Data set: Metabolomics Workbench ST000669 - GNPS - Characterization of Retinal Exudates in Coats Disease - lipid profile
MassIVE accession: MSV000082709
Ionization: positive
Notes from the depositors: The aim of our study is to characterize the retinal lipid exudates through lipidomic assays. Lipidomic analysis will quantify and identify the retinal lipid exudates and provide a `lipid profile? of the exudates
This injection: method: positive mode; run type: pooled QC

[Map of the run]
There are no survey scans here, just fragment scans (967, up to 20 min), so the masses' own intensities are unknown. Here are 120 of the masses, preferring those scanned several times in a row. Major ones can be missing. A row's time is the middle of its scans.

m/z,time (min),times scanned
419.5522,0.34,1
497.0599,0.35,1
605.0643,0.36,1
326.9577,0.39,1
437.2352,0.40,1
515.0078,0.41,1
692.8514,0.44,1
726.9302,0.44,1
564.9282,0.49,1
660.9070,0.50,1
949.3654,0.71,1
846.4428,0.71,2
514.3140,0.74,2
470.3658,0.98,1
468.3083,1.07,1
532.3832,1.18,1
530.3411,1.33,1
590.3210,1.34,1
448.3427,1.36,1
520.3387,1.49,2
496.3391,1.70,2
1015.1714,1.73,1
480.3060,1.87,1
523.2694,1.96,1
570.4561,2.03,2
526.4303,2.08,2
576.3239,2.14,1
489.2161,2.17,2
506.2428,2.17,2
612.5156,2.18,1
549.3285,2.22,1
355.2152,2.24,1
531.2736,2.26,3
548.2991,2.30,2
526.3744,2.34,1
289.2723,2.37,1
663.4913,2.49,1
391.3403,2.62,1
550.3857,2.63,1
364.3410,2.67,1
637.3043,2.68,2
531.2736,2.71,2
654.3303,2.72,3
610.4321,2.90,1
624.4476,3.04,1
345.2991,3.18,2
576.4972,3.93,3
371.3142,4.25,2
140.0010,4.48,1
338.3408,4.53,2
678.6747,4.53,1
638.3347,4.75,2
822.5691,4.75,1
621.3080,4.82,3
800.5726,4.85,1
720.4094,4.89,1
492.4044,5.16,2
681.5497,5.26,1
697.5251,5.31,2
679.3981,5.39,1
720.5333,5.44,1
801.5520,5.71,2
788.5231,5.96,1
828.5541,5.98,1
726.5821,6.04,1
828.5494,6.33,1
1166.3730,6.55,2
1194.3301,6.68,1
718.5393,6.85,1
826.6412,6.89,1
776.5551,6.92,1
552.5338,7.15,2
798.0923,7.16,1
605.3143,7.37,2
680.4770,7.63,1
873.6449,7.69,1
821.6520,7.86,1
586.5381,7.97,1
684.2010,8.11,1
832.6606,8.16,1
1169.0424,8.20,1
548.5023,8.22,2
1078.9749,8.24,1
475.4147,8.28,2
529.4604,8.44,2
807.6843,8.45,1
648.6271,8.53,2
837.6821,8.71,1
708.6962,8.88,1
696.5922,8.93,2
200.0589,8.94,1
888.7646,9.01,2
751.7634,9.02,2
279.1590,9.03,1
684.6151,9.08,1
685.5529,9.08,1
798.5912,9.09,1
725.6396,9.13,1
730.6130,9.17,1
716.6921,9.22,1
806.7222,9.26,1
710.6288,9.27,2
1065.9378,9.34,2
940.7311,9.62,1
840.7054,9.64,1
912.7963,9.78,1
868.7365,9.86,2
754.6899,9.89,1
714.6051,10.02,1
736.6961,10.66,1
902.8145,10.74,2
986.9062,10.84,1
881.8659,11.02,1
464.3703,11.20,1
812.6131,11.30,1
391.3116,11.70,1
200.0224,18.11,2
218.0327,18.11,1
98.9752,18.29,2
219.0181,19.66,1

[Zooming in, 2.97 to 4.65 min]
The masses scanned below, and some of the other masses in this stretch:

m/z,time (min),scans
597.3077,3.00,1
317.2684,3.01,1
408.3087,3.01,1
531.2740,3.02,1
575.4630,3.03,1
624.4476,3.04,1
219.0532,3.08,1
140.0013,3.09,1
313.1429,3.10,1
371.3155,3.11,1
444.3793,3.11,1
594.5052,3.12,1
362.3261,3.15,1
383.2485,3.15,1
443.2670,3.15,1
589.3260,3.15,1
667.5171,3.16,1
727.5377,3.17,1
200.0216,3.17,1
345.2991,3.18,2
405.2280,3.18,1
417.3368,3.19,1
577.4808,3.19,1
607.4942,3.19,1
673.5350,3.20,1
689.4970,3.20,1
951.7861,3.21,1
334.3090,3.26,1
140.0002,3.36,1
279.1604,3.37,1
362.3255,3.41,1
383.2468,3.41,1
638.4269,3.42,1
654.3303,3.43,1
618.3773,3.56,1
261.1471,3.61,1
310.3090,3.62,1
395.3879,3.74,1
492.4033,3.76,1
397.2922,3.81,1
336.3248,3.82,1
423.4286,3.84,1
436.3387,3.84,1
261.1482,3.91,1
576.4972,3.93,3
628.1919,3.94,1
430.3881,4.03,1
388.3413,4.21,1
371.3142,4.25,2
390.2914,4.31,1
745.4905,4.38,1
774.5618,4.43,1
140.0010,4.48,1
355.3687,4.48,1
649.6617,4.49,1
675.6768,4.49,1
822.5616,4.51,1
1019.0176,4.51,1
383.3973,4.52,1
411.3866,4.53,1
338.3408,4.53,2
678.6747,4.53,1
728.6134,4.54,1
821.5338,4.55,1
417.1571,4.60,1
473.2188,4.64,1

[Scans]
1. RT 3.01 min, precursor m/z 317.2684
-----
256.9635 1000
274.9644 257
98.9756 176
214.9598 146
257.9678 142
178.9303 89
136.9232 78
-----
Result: Best ion formula, uncertain: C18H37O4+. This scan alone may not settle the call. Much of the strong signal is not assigned to this ion.

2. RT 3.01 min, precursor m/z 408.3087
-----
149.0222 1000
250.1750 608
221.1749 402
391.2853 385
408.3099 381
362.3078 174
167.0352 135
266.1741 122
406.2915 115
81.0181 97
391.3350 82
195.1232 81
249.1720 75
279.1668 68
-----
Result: Ion C24H42NO4+, likely [M+NH4]+ of C24H38O4; structure open.
Fragment ions: 149.0222: C8H5O3+; 221.1749: C11H25O4+; 266.1741: C15H24NO3+; 391.2853: C24H39O4+ loss of NH3; 408.3099: C24H42NO4+ precursor

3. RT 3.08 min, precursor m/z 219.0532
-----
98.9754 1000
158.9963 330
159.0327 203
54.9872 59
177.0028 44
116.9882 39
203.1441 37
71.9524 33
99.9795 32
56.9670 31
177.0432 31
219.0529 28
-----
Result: Likely metal adduct ion.

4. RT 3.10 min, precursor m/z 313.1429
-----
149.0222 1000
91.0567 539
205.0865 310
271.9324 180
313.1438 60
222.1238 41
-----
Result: Likely Benzyl butyl phthalate, CCCCOC(=O)c1ccccc1C(=O)OCc1ccccc1 or a close isomer (C19H20O4, [M+H]+).
Ranked candidates for C19H20O4 [M+H]+: Benzyl butyl phthalate, CCCCOC(=O)c1ccccc1C(=O)OCc1ccccc1, p=44%; none of these, p=56%
Fragment ions: 149.0222: C8H5O3+; 205.0865: C12H13O3+; 313.1438: C19H21O4+ precursor

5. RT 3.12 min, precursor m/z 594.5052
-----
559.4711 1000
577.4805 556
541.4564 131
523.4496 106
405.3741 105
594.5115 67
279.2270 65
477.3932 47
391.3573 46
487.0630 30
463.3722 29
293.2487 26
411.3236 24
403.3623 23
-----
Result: Ion C36H68NO5+, likely [M+NH4]+ of C36H64O5; structure open.
Fragment ions: 391.3573: C26H47O2+; 405.3741: C27H49O2+; 477.3932: C30H53O4+; 523.4496: C36H59O2+; 559.4711: C36H63O4+ loss of H2O + NH3; 577.4805: C36H65O5+ loss of NH3; 594.5115: C36H68NO5+ precursor

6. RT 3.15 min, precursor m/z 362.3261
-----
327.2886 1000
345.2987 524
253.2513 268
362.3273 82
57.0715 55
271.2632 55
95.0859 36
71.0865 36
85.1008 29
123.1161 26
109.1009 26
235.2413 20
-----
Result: Probably MG 17:0, C20H40O4, as [M+NH4]+.
Fragment ions: 253.2513: C17H33O+; 271.2632: C17H35O2+ loss of C3H9NO2; 327.2886: C20H39O3+ loss of H2O + NH3; 345.2987: C20H41O4+ loss of NH3; 362.3273: C20H44NO4+ precursor

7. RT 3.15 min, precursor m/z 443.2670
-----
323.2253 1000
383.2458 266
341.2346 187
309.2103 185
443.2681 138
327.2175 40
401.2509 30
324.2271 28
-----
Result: Ranked ion formulas (unconfirmed): C21H39N4O4S+, score 0.10. Neutral losses: C2H4O2 to 383.2458.

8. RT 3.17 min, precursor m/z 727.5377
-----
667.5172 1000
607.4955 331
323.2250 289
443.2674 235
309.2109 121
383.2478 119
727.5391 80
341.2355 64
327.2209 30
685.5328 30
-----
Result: Ranked ion formulas (unconfirmed): C38H81O8P2+, score 0.19. Neutral losses: C2H4O2 to 667.5172.

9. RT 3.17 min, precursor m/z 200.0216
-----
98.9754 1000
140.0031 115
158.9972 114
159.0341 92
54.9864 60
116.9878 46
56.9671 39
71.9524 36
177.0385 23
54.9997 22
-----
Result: Reads as calcium adduct ion (CaC6H10NO4+).

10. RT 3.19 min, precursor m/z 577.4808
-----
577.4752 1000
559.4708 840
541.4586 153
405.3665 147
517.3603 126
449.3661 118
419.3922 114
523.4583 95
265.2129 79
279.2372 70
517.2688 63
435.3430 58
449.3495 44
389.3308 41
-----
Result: Appears at about the same time as scan 5, and the two masses fit one molecule, C36H64O5, as [M+NH4]+ there and [M+H]+ here. Without that clue: Neutral losses: H2O to 559.4708, 2 H2O to 541.4586.

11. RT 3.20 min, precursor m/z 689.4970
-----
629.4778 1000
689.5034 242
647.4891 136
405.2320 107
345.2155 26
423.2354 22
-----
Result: Neutral losses: C2H2O to 647.4891, C2H4O2 to 629.4778.

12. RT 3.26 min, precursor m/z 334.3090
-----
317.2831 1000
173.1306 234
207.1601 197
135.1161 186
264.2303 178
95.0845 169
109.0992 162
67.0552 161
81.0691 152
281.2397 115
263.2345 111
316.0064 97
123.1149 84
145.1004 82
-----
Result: Ranked ion formulas (unconfirmed): C22H40NO+, score 0.95. The first would be C22H39NO as [M+H]+. Under C22H40NO+: assigned ions: 317.2831 C22H37O+, 264.2303 C17H30NO+, 145.1004 C11H13+, 135.1161 C10H15+, 95.0845 C7H11+, 81.0691 C6H9+, 67.0552 C5H7+. Neutral losses: NH3 to 317.2831.

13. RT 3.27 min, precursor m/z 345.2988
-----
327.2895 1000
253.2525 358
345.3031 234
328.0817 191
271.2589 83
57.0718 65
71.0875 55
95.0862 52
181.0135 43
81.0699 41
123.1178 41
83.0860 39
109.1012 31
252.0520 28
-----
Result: Comes out with scan 6, and the two masses fit one molecule, C20H40O4, as [M+NH4]+ there and [M+H]+ here. Tentatively the lipid MG 17:0 (C20H40O4, [M+H]+).
Fragment ions: 81.0699: C6H9+; 95.0862: C7H11+; 123.1178: C9H15+; 253.2525: C17H33O+ loss of C3H8O3; 327.2895: C20H39O3+ loss of H2O; 345.3031: C20H41O4+ precursor

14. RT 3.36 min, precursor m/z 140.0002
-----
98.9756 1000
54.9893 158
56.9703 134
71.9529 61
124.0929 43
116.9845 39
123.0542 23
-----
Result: Likely inorganic or metal-containing ion.

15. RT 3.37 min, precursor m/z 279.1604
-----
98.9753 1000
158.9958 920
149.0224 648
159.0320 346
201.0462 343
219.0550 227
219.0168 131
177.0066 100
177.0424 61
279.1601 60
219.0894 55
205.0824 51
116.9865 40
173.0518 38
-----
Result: Reads as calcium adduct ion (CaC13H28O2Na+).

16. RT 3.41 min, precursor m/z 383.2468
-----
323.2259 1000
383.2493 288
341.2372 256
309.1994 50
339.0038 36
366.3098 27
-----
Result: Neutral losses: C2H2O to 341.2372, C2H4O2 to 323.2259.

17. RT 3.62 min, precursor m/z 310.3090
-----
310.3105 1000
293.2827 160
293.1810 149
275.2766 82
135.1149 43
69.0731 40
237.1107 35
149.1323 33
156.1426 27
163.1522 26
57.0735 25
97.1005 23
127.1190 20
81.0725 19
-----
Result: Best ion formula, uncertain: C20H40NO+. This scan alone may not settle the call.

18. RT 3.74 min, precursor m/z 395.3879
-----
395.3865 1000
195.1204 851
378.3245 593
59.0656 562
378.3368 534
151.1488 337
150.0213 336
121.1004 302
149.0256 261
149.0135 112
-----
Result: Low-mass fragments fit 151.1488 C11H19+, 121.1004 C9H13+.

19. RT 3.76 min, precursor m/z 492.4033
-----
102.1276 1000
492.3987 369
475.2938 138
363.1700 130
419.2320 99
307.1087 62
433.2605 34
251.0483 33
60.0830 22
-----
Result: Ranked ion formulas (unconfirmed): C30H54NO4+, score 0.11. Low-mass fragments fit 102.1276 C6H16N+.

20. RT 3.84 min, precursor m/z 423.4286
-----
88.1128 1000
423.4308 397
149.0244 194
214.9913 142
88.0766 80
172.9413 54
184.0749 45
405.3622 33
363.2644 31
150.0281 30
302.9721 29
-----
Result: Ranked ion formulas (unconfirmed): C27H55N2O+, score 0.33. Low-mass fragments fit 88.1128 C5H14N+, 88.0766 C4H10NO+.

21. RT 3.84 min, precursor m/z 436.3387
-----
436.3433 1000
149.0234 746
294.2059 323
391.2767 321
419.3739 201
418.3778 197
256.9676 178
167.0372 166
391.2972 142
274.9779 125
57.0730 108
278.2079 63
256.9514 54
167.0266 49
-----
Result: Composition C26H46NO4+; not identified further. This scan alone may not settle the call.

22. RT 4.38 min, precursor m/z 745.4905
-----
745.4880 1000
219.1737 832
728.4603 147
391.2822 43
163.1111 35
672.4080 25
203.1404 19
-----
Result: Tentatively CC(C)(C)c1cc(Cn2c(=O)n(Cc3cc(C(C)(C)C)c(O)c(C(C)(C)C)c3)c(=O)n(Cc3cc(C(C)(C)C)c(O)c(C(C)(C)C)c3)c2=O)ccc1O (C44H61N3O6, [M+NH4]+). Likely class: Benzene and substituted derivatives.
Ranked candidates for C44H61N3O6 [M+NH4]+: CC(C)(C)c1cc(Cn2c(=O)n(Cc3cc(C(C)(C)C)c(O)c(C(C)(C)C)c3)c(=O)n(Cc3cc(C(C)(C)C)c(O)c(C(C)(C)C)c3)c2=O)ccc1O, p=66%; none of these, p=34%
Fragment ions: 163.1111: C11H15O+; 219.1737: C15H23O+; 728.4603: C44H62N3O6+ loss of NH3; 745.4880: C44H65N4O6+ precursor

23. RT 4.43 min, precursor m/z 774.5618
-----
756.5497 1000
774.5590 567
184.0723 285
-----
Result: Probably PC 34:2;O, C42H80NO9P, as [M+H]+.
Fragment ions: 184.0723: C5H15NO4P+; 756.5497: C42H79NO8P+ loss of H2O; 774.5590: C42H81NO9P+ precursor

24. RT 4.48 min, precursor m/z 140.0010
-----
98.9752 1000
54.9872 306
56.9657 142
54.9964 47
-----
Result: Likely inorganic or metal-containing ion.

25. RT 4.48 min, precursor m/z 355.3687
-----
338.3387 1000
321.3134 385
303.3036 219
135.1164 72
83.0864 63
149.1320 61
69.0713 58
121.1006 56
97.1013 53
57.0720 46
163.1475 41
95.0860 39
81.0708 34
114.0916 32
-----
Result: Best ion formula, uncertain: C22H47N2O+.

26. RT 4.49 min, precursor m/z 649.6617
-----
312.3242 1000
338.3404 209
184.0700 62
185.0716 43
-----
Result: Best ion formula, uncertain: C42H85N2O2+.
Fragment ions: 312.3242: C20H42NO+; 338.3404: C22H44NO+

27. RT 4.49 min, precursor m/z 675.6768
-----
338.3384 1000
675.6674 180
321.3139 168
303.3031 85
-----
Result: Composition C44H87N2O2+; not identified further.

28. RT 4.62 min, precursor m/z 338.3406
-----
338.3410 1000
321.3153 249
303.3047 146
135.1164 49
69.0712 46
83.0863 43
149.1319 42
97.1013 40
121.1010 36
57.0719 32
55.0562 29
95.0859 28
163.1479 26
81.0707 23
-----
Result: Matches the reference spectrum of FA 22:1 amide: C22H43NO, ion [M+H]+. The chain is known only by its carbons and double bonds. Class: fatty acid amide.
Fragment ions: 81.0707: C6H9+; 83.0863: C6H11+; 95.0859: C7H11+; 97.1013: C7H13+; 121.1010: C9H13+; 135.1164: C10H15+; 149.1319: C11H17+; 163.1479: C12H19+; 303.3047: C22H39+ loss of H2O + NH3; 321.3153: C22H41O+ loss of NH3; 338.3410: C22H44NO+ precursor

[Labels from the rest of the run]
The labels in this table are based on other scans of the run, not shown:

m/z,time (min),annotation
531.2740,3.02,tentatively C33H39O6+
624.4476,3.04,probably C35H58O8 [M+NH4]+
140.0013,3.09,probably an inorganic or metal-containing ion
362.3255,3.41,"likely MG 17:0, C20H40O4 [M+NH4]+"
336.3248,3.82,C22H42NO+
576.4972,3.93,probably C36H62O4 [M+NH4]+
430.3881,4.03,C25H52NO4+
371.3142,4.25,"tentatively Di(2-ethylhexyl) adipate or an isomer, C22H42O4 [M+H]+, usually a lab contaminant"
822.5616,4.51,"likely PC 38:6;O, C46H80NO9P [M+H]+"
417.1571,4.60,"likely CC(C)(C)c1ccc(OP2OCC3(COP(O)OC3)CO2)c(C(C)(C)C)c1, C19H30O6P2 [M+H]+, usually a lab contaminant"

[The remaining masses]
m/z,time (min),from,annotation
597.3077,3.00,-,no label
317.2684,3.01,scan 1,tentatively C18H37O4+ (the spectrum may be mixed)
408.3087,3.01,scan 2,probably C24H38O4 [M+NH4]+
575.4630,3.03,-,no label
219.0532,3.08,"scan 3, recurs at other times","probably a metal adduct ion (perhaps background, or a peak's tail)"
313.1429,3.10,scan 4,"likely Benzyl butyl phthalate or an isomer, C19H20O4 [M+H]+, usually a lab contaminant"
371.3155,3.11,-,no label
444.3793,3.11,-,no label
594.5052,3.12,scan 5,probably C36H64O5 [M+NH4]+
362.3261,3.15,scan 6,"likely MG 17:0, C20H40O4 [M+NH4]+"
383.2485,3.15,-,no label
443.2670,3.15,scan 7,no label
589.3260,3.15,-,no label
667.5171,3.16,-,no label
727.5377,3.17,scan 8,no label
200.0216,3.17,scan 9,probably a calcium adduct ion
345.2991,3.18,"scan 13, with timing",probably [M+H]+ of the molecule that gives 362.3261 (likely MG 17:0)
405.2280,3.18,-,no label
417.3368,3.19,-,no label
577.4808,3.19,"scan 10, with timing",probably [M+H]+ of the molecule that gives 594.5052 (C36H64O5)
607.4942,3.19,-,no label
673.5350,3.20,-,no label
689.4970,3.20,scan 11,no label
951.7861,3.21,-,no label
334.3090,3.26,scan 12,no label
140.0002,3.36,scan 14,probably an inorganic or metal-containing ion
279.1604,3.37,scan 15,probably a calcium adduct ion
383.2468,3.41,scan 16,no label
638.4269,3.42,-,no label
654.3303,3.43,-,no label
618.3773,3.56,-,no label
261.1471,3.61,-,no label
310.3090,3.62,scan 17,tentatively C20H40NO+
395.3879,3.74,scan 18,no label
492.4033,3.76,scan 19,no label
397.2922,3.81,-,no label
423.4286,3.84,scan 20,no label
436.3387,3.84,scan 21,probably C26H46NO4+
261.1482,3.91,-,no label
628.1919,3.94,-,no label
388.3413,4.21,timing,"probably [M+NH4]+ of the molecule that gives 371.3142 (tentatively Di(2-ethylhexyl) adipate or an isomer), usually a lab contaminant"
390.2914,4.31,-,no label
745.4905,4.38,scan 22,"tentatively CC(C)(C)c1cc(Cn2c(=O)n(Cc3cc(C(C)(C)C)c(O)c(C(C)(C)C)c3)c(=O)n(Cc3cc(C(C)(C)C)c(O)c(C(C)(C)C)c3)c2=O)ccc1O, C44H61N3O6 [M+NH4]+, usually a lab contaminant"
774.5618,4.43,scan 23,"likely PC 34:2;O, C42H80NO9P [M+H]+"
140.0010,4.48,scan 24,probably an inorganic or metal-containing ion
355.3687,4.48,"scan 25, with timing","probably [M+NH4]+ of the molecule that gives 338.3408 (putatively FA 22:1 amide), usually a lab contaminant"
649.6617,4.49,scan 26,tentatively C42H85N2O2+
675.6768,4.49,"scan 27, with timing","probably [2M+H]+ of the molecule that gives 338.3408 (putatively FA 22:1 amide), usually a lab contaminant"
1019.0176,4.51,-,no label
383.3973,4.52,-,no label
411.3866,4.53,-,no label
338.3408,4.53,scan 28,"putatively FA 22:1 amide, C22H43NO [M+H]+, usually a lab contaminant"
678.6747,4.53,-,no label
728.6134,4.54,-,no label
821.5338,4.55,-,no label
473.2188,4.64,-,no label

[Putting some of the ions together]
- At 3.12 min, 2 masses probably come from one molecule, C36H64O5: 594.5052 [M+NH4]+ and 577.4808 [M+H]+.
- At 3.15 min, 2 masses probably come from one molecule, likely MG 17:0 (C20H40O4): 362.3261 [M+NH4]+ and 345.2991 [M+H]+.
- At 4.25 min, 2 masses probably come from one molecule, tentatively Di(2-ethylhexyl) adipate or an isomer (C22H42O4), usually a lab contaminant: 371.3142 [M+H]+ and 388.3413 [M+NH4]+.
- At 4.53 min, 3 masses probably come from one molecule, putatively FA 22:1 amide (C22H43NO), usually a lab contaminant: 338.3408 [M+H]+, 355.3687 [M+NH4]+ and 675.6768 [2M+H]+.